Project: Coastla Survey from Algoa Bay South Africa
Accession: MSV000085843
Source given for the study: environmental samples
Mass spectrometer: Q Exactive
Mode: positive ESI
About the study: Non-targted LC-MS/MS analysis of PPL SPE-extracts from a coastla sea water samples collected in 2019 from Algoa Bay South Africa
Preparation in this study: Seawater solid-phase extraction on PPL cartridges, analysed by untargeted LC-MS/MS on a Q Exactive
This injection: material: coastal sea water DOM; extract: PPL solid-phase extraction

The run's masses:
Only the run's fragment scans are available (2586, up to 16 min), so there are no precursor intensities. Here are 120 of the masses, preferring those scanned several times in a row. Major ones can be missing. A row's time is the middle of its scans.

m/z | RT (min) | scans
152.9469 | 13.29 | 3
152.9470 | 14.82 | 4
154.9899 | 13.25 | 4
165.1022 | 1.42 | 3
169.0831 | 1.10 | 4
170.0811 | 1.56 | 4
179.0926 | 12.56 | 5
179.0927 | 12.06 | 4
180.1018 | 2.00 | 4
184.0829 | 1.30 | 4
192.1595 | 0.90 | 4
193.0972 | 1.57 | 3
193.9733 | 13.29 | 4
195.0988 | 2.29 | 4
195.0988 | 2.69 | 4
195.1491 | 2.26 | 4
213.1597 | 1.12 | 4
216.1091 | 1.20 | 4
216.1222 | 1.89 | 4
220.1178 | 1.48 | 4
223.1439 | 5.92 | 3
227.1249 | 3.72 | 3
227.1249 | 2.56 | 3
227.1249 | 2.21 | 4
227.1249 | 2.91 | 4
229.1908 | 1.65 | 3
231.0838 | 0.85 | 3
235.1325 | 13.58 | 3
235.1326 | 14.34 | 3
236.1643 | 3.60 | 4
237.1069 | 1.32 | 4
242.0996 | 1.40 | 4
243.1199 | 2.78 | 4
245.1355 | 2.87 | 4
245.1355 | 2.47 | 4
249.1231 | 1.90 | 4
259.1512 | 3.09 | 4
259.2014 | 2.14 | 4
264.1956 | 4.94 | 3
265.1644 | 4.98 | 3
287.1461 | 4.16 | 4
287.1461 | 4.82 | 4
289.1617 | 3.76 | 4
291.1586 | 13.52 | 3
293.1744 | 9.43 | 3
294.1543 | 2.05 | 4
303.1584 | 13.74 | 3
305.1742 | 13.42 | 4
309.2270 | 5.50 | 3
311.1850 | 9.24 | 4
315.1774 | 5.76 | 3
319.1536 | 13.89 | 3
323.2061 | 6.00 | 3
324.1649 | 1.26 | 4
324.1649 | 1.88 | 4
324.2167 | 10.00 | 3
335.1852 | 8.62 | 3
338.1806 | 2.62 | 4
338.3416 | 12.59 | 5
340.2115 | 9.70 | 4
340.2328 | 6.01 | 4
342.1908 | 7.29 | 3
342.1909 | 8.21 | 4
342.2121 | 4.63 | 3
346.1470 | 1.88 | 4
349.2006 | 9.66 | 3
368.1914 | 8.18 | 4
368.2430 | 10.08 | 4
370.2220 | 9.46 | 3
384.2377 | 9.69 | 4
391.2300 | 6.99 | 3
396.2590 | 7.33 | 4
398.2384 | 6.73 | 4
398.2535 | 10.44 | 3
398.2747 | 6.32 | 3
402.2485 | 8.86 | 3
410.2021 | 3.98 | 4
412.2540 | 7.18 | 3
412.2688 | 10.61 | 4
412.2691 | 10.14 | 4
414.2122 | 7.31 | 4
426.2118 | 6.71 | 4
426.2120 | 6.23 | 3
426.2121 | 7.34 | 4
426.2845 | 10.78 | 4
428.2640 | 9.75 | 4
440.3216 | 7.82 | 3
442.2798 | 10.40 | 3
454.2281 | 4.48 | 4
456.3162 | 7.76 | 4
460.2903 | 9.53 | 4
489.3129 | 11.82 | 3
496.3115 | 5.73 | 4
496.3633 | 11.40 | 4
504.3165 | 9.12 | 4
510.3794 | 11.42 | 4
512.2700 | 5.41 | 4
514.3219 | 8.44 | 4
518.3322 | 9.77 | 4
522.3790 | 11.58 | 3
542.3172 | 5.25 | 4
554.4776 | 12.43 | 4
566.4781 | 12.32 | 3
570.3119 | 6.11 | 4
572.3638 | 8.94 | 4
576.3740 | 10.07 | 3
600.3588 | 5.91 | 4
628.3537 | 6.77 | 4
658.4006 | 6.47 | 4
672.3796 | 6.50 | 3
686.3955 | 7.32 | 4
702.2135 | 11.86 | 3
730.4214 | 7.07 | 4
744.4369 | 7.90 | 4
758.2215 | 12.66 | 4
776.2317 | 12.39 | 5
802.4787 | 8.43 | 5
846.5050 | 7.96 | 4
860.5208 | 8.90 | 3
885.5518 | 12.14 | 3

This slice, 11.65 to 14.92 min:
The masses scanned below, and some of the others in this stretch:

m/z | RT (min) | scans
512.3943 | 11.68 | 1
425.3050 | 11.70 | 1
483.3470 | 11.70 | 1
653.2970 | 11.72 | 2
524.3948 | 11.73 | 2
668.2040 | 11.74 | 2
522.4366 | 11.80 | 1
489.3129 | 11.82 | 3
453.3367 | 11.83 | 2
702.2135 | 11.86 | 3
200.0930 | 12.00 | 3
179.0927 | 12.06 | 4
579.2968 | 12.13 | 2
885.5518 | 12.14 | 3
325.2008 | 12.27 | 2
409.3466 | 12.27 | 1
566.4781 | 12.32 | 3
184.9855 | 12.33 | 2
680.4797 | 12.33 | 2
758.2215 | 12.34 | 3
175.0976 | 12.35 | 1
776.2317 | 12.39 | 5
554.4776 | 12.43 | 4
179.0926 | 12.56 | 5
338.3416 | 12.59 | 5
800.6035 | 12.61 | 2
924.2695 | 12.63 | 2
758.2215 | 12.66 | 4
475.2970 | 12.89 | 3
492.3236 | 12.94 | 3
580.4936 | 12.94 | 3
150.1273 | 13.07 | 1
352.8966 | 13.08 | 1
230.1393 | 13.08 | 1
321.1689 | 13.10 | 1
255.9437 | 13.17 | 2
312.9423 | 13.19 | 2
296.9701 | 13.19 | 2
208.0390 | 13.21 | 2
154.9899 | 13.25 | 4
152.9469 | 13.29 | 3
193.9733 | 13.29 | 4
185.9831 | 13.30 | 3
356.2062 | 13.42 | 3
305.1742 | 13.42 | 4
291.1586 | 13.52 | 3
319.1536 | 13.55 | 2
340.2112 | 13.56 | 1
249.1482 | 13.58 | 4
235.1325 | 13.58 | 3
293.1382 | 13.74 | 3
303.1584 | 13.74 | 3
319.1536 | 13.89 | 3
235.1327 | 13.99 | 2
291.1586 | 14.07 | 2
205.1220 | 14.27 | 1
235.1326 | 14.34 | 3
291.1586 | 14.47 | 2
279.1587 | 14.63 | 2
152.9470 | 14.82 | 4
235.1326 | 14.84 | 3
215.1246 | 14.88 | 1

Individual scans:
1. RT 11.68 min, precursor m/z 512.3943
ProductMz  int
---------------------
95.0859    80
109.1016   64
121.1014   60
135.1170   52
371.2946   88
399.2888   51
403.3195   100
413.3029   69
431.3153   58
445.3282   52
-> Likely formula C29H50O6 ([M+NH4]+, ion C29H54NO6+). (p = 0.83).
Fragment ions:
  m/z 95.0859 C7H11+
  m/z 109.1016 C8H13+
  m/z 121.1014 C9H13+
  m/z 135.1170 C10H15+
  m/z 399.2888 C26H39O3+
  m/z 431.3153 C27H43O4+

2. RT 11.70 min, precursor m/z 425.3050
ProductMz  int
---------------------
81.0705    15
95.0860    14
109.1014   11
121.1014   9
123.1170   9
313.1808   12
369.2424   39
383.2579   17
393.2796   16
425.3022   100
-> Ranked ion formulas (unconfirmed): C28H41O3+ 0.82. Assuming C28H41O3+: fragments: 393.2796 C27H37O2+, 383.2579 C25H35O3+, 369.2424 C24H33O3+, 313.1808 C20H25O3+, 123.1170 C9H15+, 121.1014 C9H13+, 109.1014 C8H13+, 95.0860 C7H11+, 81.0705 C6H9+. Precursor loses CH4O to 393.2796, C3H6 to 383.2579, C4H8 to 369.2424.

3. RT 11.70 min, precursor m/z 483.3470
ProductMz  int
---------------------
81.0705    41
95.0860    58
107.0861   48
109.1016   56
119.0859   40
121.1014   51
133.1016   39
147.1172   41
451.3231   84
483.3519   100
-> Small ions: 147.1172 C11H15+, 133.1016 C10H13+, 121.1014 C9H13+, 119.0859 C9H11+, 109.1016 C8H13+, 107.0861 C8H11+, 95.0860 C7H11+.

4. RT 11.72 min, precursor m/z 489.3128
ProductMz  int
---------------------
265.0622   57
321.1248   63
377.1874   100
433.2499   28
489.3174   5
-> Likely formula C29H45O4P ([M+H]+, ion C29H46O4P+). (p = 0.95). Class: Organic phosphoric acids and derivatives.
Fragment ions:
  m/z 265.0622 C13H14O4P+
  m/z 321.1248 C17H22O4P+
  m/z 377.1874 C21H30O4P+
  m/z 433.2499 C25H38O4P+ (loss of C4H8)
  m/z 489.3174 precursor

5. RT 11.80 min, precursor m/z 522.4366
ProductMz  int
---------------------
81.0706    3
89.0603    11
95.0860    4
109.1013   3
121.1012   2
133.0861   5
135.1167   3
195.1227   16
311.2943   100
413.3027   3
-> Composition C28H60NO7+; not identified further. Much of the strong signal is not assigned to this ion.

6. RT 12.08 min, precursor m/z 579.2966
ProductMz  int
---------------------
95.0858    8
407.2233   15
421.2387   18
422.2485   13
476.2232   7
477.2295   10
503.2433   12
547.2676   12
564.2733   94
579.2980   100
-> Likely formula C35H38N4O4 ([M+H]+, ion C35H39N4O4+). (p = 0.91). Class: Tetrapyrroles and derivatives.
Candidates for C35H38N4O4 [M+H]+, with the chance of each:
  12% CCC1=C(C)C2=NC1=CC1=C(C)C3=C(O)CC(=C4NC(=C(C)C5=NC(=C2)C(C(C)=O)=C5C)C(C)C4CCC(=O)OC)C3=N1
  6% CCC(O)=C1C2=NC(=C1C)C=C1NC(=C3CC(=O)C4=C(C)C(=CC5=NC(=C2)C(C)=C5CC)N=C34)C(CCC(=O)OC)C1C
  82% other
Fragment ions:
  m/z 95.0858 C7H11+
  m/z 422.2485 C30H32NO+
  m/z 476.2232 C32H30NO3+
  m/z 477.2295 C30H29N4O2+
  m/z 564.2733 C34H36N4O4+•
  m/z 579.2980 precursor

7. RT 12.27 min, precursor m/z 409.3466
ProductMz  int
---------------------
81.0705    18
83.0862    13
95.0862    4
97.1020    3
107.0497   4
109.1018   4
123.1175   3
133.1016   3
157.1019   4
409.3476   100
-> Composition C29H45O+; not identified further. (p = 0.99).
Fragment ions:
  m/z 81.0705 C6H9+
  m/z 83.0862 C6H11+
  m/z 95.0862 C7H11+
  m/z 97.1020 C7H13+
  m/z 107.0497 C7H7O+
  m/z 109.1018 C8H13+
  m/z 123.1175 C9H15+
  m/z 133.1016 C10H13+
  m/z 157.1019 C12H13+
  m/z 409.3476 precursor

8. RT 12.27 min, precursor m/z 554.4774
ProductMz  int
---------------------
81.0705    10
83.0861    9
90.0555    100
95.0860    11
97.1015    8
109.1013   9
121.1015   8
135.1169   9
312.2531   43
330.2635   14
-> Likely formula C33H63NO5 ([M+H]+, ion C33H64NO5+). (p = 0.99). Class: Carboxylic acids and derivatives.
Candidates for C33H63NO5 [M+H]+, with the chance of each:
  21% COC(=O)CNC(=O)CC(CCCCCCCCCC(C)C)OC(=O)CCCCCCCCCCCC(C)C (in silico)
  79% other
Fragment ions:
  m/z 81.0705 C6H9+
  m/z 83.0861 C6H11+
  m/z 90.0555 C3H8NO2+
  m/z 95.0860 C7H11+
  m/z 97.1015 C7H13+
  m/z 109.1013 C8H13+
  m/z 121.1015 C9H13+
  m/z 135.1169 C10H15+
  m/z 312.2531 C18H34NO3+
  m/z 330.2635 C18H36NO4+

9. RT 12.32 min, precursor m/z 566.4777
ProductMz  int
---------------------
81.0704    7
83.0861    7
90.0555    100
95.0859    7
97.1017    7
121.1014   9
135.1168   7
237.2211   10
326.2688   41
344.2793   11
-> Composition C34H64NO5+; not identified further. (p = 0.99). Class: Carboxylic acids and derivatives.
Fragment ions:
  m/z 81.0704 C6H9+
  m/z 83.0861 C6H11+
  m/z 90.0555 C3H8NO2+
  m/z 95.0859 C7H11+
  m/z 97.1017 C7H13+
  m/z 121.1014 C9H13+
  m/z 135.1168 C10H15+
  m/z 237.2211 C16H29O+
  m/z 326.2688 C19H36NO3+
  m/z 344.2793 C19H38NO4+

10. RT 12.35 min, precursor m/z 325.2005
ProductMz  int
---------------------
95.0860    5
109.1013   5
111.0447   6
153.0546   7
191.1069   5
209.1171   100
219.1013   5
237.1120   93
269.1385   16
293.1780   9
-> Likely formula C18H28O5 ([M+H]+, ion C18H29O5+). (p = 0.81).
Fragment ions:
  m/z 95.0860 C7H11+
  m/z 109.1013 C8H13+
  m/z 111.0447 C6H7O2+
  m/z 153.0546 C8H9O3+
  m/z 191.1069 C12H15O2+
  m/z 209.1171 C12H17O3+
  m/z 237.1120 C13H17O4+ (loss of C5H12O)
  m/z 269.1385 C14H21O5+ (loss of C4H8)

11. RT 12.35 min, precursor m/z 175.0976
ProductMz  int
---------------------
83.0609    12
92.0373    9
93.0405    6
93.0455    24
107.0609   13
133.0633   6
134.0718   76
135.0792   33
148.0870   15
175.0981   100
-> Composition C9H11N4+; not identified further. (p = 0.97).
Fragment ions:
  m/z 83.0609 C4H7N2+ (loss of C5H4N2)
  m/z 92.0373 C5H4N2+•
  m/z 93.0455 C5H5N2+ (loss of C4H6N2)
  m/z 107.0609 C6H7N2+ (loss of C3H4N2)
  m/z 134.0718 C7H8N3+ (loss of C2H3N)
  m/z 135.0792 C7H9N3+•
  m/z 148.0870 C8H10N3+ (loss of HCN)
  m/z 175.0981 precursor

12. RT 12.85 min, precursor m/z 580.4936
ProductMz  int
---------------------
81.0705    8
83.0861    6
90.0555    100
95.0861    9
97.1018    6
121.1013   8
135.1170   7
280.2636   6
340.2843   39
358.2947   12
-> Likely formula C35H65NO5 ([M+H]+, ion C35H66NO5+). (p = 0.99). Class: Carboxylic acids and derivatives.
Candidates for C35H65NO5 [M+H]+, with the chance of each:
  46% COC(=O)CNC(=O)CC(CCCCCCCCCCCC(C)C)OC(=O)CCC=CCCCCCCCC(C)C
  54% other
Fragment ions:
  m/z 81.0705 C6H9+
  m/z 83.0861 C6H11+
  m/z 90.0555 C3H8NO2+
  m/z 95.0861 C7H11+
  m/z 97.1018 C7H13+
  m/z 121.1013 C9H13+
  m/z 135.1170 C10H15+
  m/z 280.2636 C18H34NO+
  m/z 340.2843 C20H38NO3+
  m/z 358.2947 C20H40NO4+

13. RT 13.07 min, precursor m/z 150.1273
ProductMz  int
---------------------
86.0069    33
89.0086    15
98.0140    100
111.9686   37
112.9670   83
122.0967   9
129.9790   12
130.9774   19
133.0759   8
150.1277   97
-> Small ions: 122.0967 C8H12N+.

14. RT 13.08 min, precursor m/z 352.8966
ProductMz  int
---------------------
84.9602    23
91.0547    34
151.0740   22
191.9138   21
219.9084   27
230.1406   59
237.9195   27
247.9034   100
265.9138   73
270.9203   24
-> Small ions: 91.0547 C7H7+.

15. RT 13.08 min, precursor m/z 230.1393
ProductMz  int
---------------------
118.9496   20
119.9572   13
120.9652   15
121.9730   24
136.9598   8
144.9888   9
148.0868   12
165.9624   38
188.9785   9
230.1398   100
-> Small ions: 148.0868 C8H10N3+.

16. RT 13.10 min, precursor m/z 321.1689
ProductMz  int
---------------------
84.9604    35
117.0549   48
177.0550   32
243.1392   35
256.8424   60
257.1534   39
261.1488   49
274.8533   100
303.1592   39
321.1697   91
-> Best ion formula, uncertain: C18H25O5+. (p = 0.72).
Fragment ions:
  m/z 117.0549 C5H9O3+
  m/z 177.0550 C10H9O3+
  m/z 243.1392 C16H19O2+ (loss of C2H6O3)
  m/z 257.1534 C17H21O2+ (loss of CH2O2 + H2O)
  m/z 261.1488 C16H21O3+ (loss of C2H4O2)
  m/z 303.1592 C18H23O4+ (loss of H2O)
  m/z 321.1697 precursor

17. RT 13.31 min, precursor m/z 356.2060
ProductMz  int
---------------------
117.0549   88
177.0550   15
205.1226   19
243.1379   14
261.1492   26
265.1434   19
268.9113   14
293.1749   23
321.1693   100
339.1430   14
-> Likely formula C18H26O6 ([M+NH4]+, ion C18H30NO6+). (p = 0.87).
Fragment ions:
  m/z 117.0549 C5H9O3+
  m/z 177.0550 C10H9O3+
  m/z 205.1226 C13H17O2+
  m/z 243.1379 C16H19O2+
  m/z 261.1492 C16H21O3+
  m/z 265.1434 C15H21O4+ (loss of C3H9NO2)
  m/z 293.1749 C17H25O4+ (loss of CH5NO2)
  m/z 321.1693 C18H25O5+ (loss of H2O + NH3)

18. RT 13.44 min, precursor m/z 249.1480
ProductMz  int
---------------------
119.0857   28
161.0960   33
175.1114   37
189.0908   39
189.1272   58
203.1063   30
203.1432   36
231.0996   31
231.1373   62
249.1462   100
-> C15H20O3, [M+H]+: parthenolide or an isomer (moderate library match). C=C1C(=O)OC2C1CCC(C)=CCCC1(C)OC21 The isomer Damsin (C=C1C(=O)OC2C1CCC(C)C1CCC(=O)C12C) fits about as well. (Prenol lipids).
Fragment ions:
  m/z 119.0857 C9H11+
  m/z 161.0960 C11H13O+ (loss of C4H8O2)
  m/z 175.1114 C12H15O+ (loss of C3H6O2)
  m/z 189.0908 C12H13O2+ (loss of C3H8O)
  m/z 189.1272 C13H17O+ (loss of C2H4O2)
  m/z 203.1063 C13H15O2+ (loss of C2H6O)
  m/z 203.1432 C14H19O+ (loss of CH2O2)
  m/z 231.1373 C15H19O2+ (loss of H2O)
  m/z 249.1462 precursor

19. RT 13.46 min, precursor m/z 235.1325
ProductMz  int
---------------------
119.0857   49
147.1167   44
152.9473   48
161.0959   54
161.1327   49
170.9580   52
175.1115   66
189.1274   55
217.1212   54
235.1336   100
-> Composition C14H19O3+; not identified further. (p = 1.00).
Fragment ions:
  m/z 119.0857 C9H11+
  m/z 147.1167 C11H15+ (loss of C3H4O3)
  m/z 161.0959 C11H13O+ (loss of C3H6O2)
  m/z 161.1327 C12H17+ (loss of C2H2O3)
  m/z 175.1115 C12H15O+ (loss of C2H4O2)
  m/z 189.1274 C13H17O+ (loss of CH2O2)
  m/z 235.1336 precursor

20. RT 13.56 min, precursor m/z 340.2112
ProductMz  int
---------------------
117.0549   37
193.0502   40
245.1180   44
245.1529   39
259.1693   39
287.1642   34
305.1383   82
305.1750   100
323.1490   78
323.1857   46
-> Composition C18H30NO5+; not identified further. (p = 0.91).
Fragment ions:
  m/z 117.0549 C5H9O3+
  m/z 245.1180 C15H17O3+
  m/z 245.1529 C16H21O2+
  m/z 259.1693 C17H23O2+
  m/z 287.1642 C18H23O3+ (loss of 2 H2O + NH3)
  m/z 305.1750 C18H25O4+ (loss of H2O + NH3)
  m/z 323.1857 C18H27O5+ (loss of NH3)

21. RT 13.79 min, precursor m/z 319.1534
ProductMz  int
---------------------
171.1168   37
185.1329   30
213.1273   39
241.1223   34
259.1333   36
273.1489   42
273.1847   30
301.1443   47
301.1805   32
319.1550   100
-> Composition C18H23O5+; not identified further. (p = 1.00).
Fragment ions:
  m/z 171.1168 C13H15+
  m/z 185.1329 C14H17+
  m/z 213.1273 C15H17O+
  m/z 241.1223 C16H17O2+ (loss of C2H6O3)
  m/z 259.1333 C16H19O3+ (loss of C2H4O2)
  m/z 273.1489 C17H21O3+ (loss of CH2O2)
  m/z 301.1443 C18H21O4+ (loss of H2O)
  m/z 319.1550 precursor

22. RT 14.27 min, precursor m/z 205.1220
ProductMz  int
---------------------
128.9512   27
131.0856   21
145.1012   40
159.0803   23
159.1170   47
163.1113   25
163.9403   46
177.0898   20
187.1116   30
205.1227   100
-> Composition C13H17O2+; not identified further. (p = 1.00).
Fragment ions:
  m/z 131.0856 C10H11+ (loss of C3H6O2)
  m/z 145.1012 C11H13+ (loss of C2H4O2)
  m/z 159.0803 C11H11O+ (loss of C2H6O)
  m/z 159.1170 C12H15+ (loss of CH2O2)
  m/z 163.1113 C11H15O+ (loss of C2H2O)
  m/z 187.1116 C13H15O+ (loss of H2O)
  m/z 205.1227 precursor

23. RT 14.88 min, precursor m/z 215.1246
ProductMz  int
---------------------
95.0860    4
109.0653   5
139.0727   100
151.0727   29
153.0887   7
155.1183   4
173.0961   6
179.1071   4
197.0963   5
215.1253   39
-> Likely formula C7H14N6O2 ([M+H]+, ion C7H15N6O2+). (p = 0.94)

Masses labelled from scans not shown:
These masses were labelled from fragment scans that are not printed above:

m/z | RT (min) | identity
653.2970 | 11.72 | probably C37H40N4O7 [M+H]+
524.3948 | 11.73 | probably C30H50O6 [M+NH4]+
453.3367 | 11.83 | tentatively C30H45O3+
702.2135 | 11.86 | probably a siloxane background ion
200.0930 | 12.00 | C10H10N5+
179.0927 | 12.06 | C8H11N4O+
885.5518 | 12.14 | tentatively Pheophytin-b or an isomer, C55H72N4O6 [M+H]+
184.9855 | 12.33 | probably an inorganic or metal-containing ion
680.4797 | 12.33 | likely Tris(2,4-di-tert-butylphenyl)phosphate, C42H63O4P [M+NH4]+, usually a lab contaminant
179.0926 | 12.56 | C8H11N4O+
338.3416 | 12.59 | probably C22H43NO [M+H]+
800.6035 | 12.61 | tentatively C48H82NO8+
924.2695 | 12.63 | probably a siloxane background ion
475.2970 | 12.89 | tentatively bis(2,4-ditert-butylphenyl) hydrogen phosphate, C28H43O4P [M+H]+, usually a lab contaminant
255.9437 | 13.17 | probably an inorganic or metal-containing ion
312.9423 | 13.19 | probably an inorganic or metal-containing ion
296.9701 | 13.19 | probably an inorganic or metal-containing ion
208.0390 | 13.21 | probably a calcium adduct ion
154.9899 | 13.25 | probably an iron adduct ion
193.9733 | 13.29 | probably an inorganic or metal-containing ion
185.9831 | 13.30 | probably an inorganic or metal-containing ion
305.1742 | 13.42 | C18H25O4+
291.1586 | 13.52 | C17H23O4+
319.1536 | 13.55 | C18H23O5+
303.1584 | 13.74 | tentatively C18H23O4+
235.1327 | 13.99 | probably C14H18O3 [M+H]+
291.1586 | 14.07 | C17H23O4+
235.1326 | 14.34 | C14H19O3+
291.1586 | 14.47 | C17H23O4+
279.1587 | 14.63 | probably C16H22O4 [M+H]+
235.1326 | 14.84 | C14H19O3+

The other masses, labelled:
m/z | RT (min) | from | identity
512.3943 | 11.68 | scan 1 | probably C29H50O6 [M+NH4]+
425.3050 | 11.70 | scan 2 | no label
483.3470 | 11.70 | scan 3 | no label
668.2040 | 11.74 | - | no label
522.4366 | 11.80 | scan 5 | probably C28H60NO7+ (the spectrum may be mixed)
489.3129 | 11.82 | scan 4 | probably C29H45O4P [M+H]+
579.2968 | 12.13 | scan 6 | probably C35H38N4O4 [M+H]+
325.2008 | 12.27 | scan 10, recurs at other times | probably C18H28O5 [M+H]+ (perhaps background, or a peak's tail)
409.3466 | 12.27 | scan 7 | C29H45O+
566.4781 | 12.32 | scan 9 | C34H64NO5+
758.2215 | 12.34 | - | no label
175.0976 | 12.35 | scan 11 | C9H11N4+
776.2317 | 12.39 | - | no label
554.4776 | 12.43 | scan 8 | probably C33H63NO5 [M+H]+
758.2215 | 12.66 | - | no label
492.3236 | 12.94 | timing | probably [M+NH4]+ of the molecule that gives 475.2970 (C28H43O4P), usually a lab contaminant
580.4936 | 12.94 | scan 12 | probably C35H65NO5 [M+H]+
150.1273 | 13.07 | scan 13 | no label
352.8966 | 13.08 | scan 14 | no label
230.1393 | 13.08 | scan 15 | no label
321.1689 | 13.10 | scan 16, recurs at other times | tentatively C18H25O5+ (perhaps background, or a peak's tail)
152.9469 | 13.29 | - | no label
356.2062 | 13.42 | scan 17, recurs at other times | probably C18H26O6 [M+NH4]+ (perhaps background, or a peak's tail)
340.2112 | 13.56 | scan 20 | C18H30NO5+
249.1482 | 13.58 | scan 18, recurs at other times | tentatively parthenolide or an isomer, C15H20O3 [M+H]+ (perhaps background, or a peak's tail)
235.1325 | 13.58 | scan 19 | C14H19O3+
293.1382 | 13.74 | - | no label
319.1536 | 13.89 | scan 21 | C18H23O5+
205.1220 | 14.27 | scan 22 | C13H17O2+
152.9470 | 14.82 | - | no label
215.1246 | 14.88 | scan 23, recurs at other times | probably C7H14N6O2 [M+H]+ (perhaps background, or a peak's tail)

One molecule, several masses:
- At 12.89 min, 2 masses probably come from one molecule, tentatively bis(2,4-ditert-butylphenyl) hydrogen phosphate (C28H43O4P), usually a lab contaminant: 475.2970 [M+H]+ and 492.3236 [M+NH4]+.